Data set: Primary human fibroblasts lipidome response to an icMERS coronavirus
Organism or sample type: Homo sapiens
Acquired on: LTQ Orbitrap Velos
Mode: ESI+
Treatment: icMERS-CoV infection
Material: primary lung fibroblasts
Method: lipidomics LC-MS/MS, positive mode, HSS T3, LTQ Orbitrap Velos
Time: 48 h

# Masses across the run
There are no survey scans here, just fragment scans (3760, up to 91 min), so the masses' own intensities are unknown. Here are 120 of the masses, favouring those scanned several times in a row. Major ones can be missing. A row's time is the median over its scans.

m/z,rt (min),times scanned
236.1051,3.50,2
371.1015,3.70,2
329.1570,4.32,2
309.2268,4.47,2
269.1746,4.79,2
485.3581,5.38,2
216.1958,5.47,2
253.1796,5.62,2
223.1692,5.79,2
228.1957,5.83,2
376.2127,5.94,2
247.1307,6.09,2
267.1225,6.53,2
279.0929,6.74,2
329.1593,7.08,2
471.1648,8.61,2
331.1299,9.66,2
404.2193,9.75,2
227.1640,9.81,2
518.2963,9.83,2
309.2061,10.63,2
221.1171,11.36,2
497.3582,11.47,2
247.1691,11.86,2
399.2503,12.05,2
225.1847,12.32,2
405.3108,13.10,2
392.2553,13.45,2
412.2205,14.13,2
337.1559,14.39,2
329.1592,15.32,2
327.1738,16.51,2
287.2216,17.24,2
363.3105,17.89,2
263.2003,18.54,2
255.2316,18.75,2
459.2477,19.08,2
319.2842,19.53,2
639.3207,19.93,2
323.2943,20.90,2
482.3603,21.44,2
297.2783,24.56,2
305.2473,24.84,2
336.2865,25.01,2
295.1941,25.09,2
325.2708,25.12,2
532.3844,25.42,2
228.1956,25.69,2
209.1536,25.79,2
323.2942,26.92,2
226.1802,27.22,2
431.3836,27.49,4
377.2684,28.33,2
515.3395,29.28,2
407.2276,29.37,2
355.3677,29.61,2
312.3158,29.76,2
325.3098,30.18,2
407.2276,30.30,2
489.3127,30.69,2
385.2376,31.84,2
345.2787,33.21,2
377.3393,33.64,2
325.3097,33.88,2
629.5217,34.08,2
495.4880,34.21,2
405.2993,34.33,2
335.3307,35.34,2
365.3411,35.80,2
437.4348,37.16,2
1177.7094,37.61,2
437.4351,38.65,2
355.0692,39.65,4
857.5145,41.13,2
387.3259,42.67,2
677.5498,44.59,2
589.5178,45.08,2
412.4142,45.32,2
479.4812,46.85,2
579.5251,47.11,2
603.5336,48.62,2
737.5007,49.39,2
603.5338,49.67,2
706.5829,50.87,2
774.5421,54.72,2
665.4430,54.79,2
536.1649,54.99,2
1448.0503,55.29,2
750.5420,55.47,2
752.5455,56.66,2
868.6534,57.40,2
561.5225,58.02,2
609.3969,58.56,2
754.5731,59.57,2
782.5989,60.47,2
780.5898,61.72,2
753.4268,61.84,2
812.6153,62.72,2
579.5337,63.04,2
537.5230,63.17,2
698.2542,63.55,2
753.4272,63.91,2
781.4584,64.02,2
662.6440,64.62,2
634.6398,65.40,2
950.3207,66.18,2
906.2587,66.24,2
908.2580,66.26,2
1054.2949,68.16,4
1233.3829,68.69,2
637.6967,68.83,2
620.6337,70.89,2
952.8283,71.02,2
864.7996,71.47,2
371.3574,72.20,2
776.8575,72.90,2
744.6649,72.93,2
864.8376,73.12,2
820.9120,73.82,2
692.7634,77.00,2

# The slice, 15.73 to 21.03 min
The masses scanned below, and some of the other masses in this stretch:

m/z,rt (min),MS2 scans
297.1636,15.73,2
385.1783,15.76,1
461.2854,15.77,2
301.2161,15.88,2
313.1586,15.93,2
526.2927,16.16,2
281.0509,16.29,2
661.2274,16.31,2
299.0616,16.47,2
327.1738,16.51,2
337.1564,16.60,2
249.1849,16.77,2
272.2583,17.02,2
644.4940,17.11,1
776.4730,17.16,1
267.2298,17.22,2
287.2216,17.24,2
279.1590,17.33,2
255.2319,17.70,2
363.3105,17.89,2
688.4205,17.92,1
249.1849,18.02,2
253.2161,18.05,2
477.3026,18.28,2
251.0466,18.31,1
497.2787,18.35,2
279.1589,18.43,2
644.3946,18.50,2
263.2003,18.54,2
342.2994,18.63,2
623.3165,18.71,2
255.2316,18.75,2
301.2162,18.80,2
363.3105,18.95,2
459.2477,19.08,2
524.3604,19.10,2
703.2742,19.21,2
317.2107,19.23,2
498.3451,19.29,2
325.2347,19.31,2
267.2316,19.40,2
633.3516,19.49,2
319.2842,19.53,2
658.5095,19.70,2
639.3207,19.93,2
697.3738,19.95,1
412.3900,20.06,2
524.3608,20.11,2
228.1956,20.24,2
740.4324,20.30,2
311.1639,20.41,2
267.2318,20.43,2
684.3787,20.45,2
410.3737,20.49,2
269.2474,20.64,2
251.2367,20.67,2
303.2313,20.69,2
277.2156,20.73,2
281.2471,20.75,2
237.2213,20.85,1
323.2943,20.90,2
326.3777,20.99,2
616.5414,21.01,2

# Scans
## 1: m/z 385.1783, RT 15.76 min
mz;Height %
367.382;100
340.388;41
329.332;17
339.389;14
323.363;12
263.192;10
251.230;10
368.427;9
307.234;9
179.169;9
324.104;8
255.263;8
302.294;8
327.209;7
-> No annotation.

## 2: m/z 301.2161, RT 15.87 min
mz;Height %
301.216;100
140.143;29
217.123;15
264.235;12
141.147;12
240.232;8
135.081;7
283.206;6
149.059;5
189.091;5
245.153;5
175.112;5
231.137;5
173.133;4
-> Ion C20H29O2+, likely [M+H]+ of C20H28O2; structure open.
Peak formulas, by exact mass: 135.081 = C9H11O+; 149.059 = C9H9O2+; 173.133 = C13H17+; 175.112 = C12H15O+; 189.091 = C12H13O2+; 217.123 = C14H17O2+; 231.137 = C15H19O2+; 245.153 = C16H21O2+; 283.206 = C20H27O+; 301.216 = C20H29O2+ (precursor)

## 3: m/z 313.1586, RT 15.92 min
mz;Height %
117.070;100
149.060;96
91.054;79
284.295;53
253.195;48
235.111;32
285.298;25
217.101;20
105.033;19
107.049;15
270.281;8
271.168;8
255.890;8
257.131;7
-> Tentative composition C23H21O+. The call may need more than this one scan.
Ranked candidates for C23H20O [M+H]+: 1,3,5-triphenylpent-4-en-1-one, O=C(CC(C=Cc1ccccc1)c1ccccc1)c1ccccc1, p=0.10; something else, p=0.90
Peak formulas, by exact mass: 91.054 = C7H7+; 105.033 = C7H5O+; 107.049 = C7H7O+; 117.070 = C9H9+; 217.101 = C17H13+; 235.111 = C17H15O+

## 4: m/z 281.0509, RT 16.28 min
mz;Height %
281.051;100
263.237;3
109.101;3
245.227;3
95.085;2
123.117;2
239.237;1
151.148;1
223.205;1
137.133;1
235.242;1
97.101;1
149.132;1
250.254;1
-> No confident match or formula.

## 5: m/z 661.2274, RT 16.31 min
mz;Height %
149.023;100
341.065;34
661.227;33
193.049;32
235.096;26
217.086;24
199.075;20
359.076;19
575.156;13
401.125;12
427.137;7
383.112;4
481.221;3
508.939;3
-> Tentative composition C36H37O12+.
Ranked candidates for C36H36O12 [M+H]+: CC1(C)COC(=O)c2ccccc2C(=O)OCCOC(=O)c2ccccc2C(=O)OCC(C)(C)COC(=O)c2ccccc2C(=O)OC1 (in silico), p=0.15; something else, p=0.85
Peak formulas, by exact mass: 149.023 = C8H5O3+; 193.049 = C10H9O4+; 199.075 = C13H11O2+; 217.086 = C13H13O3+; 235.096 = C13H15O4+; 341.065 = C18H13O7+; 359.076 = C18H15O8+; 383.112 = C21H19O7+; 427.137 = C23H23O8+; 575.156 = C31H27O11+; 661.227 = C36H37O12+ (precursor)

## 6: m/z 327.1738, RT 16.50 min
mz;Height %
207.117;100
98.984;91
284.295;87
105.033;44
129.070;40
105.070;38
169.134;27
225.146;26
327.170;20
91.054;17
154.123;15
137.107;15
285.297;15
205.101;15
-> Tentative composition C24H23O+.

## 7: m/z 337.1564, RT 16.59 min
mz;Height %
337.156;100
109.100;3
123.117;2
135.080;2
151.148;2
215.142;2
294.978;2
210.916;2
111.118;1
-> Tentative composition C19H26ClO3+.
Ranked candidates for C19H25ClO3 [M+H]+: CC1(C)C2CCC(CCOC(=O)COc3ccc(Cl)cc3)C1C2, p=0.43; something else, p=0.57
Peak formulas, by exact mass: 109.100 = C8H13+; 123.117 = C9H15+; 135.080 = C9H11O+; 151.148 = C11H19+; 337.156 = C19H26ClO3+ (precursor)

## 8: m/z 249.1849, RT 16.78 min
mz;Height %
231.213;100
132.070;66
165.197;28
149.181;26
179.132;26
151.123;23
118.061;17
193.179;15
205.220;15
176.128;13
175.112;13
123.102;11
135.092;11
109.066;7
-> The ion is C16H25O2+. A better scan would help confirm this. Much of the strong signal is not assigned to this ion.

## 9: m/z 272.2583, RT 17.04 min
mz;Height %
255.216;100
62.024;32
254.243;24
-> The ion is C16H34NO2+. Much of the strong signal is not assigned to this ion.

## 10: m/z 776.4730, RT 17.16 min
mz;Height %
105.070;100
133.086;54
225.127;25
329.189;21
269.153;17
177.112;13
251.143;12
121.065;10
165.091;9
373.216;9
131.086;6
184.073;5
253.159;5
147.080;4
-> By mass alone: 133.086 C6H13O3+, 131.086 C10H11+, 121.065 C8H9O+, 105.070 C8H9+. Commonly read as 133.086 (polyethylene glycol unit), though other structures fit.

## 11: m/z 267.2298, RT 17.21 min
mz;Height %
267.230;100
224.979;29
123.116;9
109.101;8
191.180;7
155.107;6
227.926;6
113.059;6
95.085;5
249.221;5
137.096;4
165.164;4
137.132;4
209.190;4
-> By mass alone: 137.132 C10H17+, 123.116 C9H15+, 109.101 C8H13+, 95.085 C7H11+.

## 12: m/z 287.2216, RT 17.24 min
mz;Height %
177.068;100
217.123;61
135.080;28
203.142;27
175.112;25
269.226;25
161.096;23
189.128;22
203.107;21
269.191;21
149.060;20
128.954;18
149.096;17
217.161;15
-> Tentative composition C16H31O4+. A better scan would help confirm this.

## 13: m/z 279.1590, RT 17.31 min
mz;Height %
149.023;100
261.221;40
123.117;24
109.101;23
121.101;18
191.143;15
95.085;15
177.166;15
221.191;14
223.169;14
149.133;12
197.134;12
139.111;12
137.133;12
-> Ion C16H23O4+, likely [M+H]+ of C16H22O4; structure open.
Ranked candidates for C16H22O4 [M+H]+: Dibutyl phthalate, CCCCOC(=O)c1ccccc1C(=O)OCCCC, p=0.09; Diisobutyl phthalate, CC(C)COC(=O)c1ccccc1C(=O)OCC(C)C, p=0.03; something else, p=0.88
Peak formulas, by exact mass: 95.085 = C7H11+; 109.101 = C8H13+; 121.101 = C9H13+; 123.117 = C9H15+; 139.111 = C9H15O+; 149.023 = C8H5O3+; 149.133 = C11H17+; 191.143 = C13H19O+; 223.169 = C14H23O2+

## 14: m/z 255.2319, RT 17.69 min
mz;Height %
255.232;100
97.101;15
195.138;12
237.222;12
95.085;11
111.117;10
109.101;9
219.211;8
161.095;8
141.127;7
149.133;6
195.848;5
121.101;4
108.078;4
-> Ion C16H31O2+, likely [M+H]+ of C16H30O2; structure open.
Ranked candidates for C16H30O2 [M+H]+: 5-hexadecanolide, CCCCCCCCCCCC1CCCC(=O)O1, p=0.08; something else, p=0.92
Peak formulas, by exact mass: 95.085 = C7H11+; 97.101 = C7H13+; 109.101 = C8H13+; 111.117 = C8H15+; 121.101 = C9H13+; 141.127 = C9H17O+; 219.211 = C16H27+; 237.222 = C16H29O+; 255.232 = C16H31O2+ (precursor)

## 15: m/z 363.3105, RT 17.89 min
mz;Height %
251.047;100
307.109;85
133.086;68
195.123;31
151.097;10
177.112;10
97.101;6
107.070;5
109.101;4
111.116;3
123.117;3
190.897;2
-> Tentative composition C20H43O5+.

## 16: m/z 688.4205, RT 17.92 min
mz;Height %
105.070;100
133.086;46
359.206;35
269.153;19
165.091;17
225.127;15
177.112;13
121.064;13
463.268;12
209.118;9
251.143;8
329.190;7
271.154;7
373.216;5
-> By mass alone: 133.086 C6H13O3+, 105.070 C8H9+. Commonly read as 133.086 (polyethylene glycol unit), though other structures fit. Ranked ion formulas (unconfirmed): C42H58NO7+, score 0.36.

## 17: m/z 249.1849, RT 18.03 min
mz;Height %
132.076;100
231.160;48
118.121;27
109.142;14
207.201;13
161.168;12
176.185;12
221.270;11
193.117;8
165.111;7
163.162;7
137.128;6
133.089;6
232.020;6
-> The ion is C16H25O2+. A better scan would help confirm this. Much of the strong signal is not assigned to this ion.

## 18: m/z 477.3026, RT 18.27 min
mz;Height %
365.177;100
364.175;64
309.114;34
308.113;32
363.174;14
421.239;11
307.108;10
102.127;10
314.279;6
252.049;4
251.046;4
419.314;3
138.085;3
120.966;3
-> Mass differences fit C4H8 to 421.239. By mass alone: 102.127 C6H16N+.

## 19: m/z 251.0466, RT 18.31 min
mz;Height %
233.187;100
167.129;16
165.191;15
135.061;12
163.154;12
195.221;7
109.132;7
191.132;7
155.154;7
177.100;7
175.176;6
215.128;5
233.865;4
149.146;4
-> No confident match or formula.

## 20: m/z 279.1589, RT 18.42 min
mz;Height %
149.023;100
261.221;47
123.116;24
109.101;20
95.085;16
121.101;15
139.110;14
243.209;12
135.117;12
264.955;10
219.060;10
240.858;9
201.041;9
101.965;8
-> Ion C16H23O4+, likely [M+H]+ of C16H22O4; structure open. Likely class: Benzene and substituted derivatives. A better scan would help confirm this.
Ranked candidates for C16H22O4 [M+H]+: Dibutyl phthalate, CCCCOC(=O)c1ccccc1C(=O)OCCCC, p=0.15; Diisobutyl phthalate, CC(C)COC(=O)c1ccccc1C(=O)OCC(C)C, p=0.04; something else, p=0.81
Peak formulas, by exact mass: 95.085 = C7H11+; 109.101 = C8H13+; 121.101 = C9H13+; 135.117 = C10H15+; 149.023 = C8H5O3+

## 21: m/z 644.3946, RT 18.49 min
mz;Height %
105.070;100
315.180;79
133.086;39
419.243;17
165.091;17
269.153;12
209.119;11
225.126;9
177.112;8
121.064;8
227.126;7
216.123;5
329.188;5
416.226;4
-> By mass alone: 133.086 C6H13O3+, 105.070 C8H9+. Commonly read as 133.086 (polyethylene glycol unit), though other structures fit.

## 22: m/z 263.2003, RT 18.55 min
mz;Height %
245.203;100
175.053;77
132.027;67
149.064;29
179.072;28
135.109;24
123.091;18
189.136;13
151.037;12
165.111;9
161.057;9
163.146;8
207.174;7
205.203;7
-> The ion is C17H27O2+. A better scan would help confirm this. Much of the strong signal is not assigned to this ion.

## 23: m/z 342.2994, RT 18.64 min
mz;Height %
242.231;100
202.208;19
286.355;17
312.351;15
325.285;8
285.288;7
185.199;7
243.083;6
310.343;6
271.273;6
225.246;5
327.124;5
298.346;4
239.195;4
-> The ion is C20H40NO3+. A better scan would help confirm this. Much of the strong signal is not assigned to this ion.

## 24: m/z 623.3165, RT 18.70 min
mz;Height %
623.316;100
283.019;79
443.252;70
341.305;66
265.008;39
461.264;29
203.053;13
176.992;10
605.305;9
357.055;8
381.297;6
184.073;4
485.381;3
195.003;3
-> Tentatively the lipid LPI 18:0 (C27H53O12P, [M+Na]+).
Peak formulas, by exact mass: 176.992 = C3H7NaO5P+; 203.053 = C6H12NaO6+; 265.008 = C6H11NaO8P+; 283.019 = C6H13NaO9P+; 341.305 = C21H41O3+; 357.055 = C9H19NaO11P+; 381.297 = C21H42NaO4+; 443.252 = C21H41NaO6P+; 461.264 = C21H43NaO7P+; 605.305 = C27H51NaO11P+; 623.316 = C27H53NaO12P+ (precursor)

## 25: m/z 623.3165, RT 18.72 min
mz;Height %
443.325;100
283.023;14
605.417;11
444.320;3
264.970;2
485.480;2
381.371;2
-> Tentatively the lipid LPI 18:0 (C27H53O12P, [M+Na]+). A better scan would help confirm this.
Peak formulas, by exact mass: 443.325 = C23H49NaO4P+

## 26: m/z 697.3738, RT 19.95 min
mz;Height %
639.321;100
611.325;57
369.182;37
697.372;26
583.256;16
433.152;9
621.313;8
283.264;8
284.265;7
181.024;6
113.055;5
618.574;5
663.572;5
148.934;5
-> No annotation.

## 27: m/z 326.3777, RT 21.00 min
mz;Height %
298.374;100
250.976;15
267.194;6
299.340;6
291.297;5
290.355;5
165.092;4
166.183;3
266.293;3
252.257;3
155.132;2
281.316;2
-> Tentative composition C22H48N+. Much of the strong signal is not assigned to this ion.

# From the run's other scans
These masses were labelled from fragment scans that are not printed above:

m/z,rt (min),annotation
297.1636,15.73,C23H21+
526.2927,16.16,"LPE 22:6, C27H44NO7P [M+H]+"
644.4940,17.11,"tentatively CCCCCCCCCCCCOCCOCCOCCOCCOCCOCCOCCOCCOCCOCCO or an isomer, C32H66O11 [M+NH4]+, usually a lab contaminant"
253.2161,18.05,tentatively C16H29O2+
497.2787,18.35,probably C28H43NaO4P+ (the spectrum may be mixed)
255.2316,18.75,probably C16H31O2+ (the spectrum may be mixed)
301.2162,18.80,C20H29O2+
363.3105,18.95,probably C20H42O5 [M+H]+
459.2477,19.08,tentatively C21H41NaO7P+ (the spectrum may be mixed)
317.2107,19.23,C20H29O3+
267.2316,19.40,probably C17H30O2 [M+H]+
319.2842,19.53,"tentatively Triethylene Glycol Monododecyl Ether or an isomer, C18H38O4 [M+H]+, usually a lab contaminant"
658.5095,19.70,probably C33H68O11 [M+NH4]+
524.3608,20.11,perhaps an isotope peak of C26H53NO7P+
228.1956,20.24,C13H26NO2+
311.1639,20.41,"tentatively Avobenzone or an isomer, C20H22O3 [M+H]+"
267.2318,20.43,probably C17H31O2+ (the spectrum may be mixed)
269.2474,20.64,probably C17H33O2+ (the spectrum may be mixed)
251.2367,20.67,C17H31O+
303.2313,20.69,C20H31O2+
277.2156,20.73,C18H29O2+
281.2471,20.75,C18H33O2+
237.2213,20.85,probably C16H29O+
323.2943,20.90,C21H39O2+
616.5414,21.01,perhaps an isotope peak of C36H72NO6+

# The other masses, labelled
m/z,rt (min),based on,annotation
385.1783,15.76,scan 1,unknown
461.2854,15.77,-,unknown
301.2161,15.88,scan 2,probably C20H28O2 [M+H]+
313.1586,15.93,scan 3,tentatively C23H21O+
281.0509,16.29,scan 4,unknown
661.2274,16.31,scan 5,tentatively C36H37O12+
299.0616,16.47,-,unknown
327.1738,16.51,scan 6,tentatively C24H23O+
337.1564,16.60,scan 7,tentatively C19H26ClO3+
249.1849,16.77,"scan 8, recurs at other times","probably C16H25O2+ (the spectrum may be mixed) (perhaps background, or a peak's tail)"
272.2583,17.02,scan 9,probably C16H34NO2+ (the spectrum may be mixed)
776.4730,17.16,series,"probably a PEG-type polymer or detergent, one of a series with steps of C2H4O"
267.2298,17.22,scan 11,unknown
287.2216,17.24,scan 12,tentatively C16H31O4+
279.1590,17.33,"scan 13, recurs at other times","probably C16H22O4 [M+H]+ (perhaps background, or a peak's tail)"
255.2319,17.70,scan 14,probably C16H30O2 [M+H]+
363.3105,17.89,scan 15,tentatively C20H43O5+
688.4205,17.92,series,"probably a PEG-type polymer or detergent, one of a series with steps of C2H4O"
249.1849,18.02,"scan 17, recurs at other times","probably C16H25O2+ (the spectrum may be mixed) (perhaps background, or a peak's tail)"
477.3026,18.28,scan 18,unknown
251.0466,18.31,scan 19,unknown
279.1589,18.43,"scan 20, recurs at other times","probably C16H22O4 [M+H]+ (perhaps background, or a peak's tail)"
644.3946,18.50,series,"probably a PEG-type polymer or detergent, one of a series with steps of C2H4O"
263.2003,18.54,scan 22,probably C17H27O2+ (the spectrum may be mixed)
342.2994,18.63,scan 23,probably C20H40NO3+ (the spectrum may be mixed)
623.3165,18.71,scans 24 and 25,"tentatively LPI 18:0, C27H53O12P [M+Na]+"
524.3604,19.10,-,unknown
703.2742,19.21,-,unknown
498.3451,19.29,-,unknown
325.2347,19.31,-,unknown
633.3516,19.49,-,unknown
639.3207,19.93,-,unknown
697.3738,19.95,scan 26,unknown
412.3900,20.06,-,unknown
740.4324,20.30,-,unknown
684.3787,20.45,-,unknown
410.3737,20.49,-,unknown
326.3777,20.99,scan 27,tentatively C22H48N+ (the spectrum may be mixed)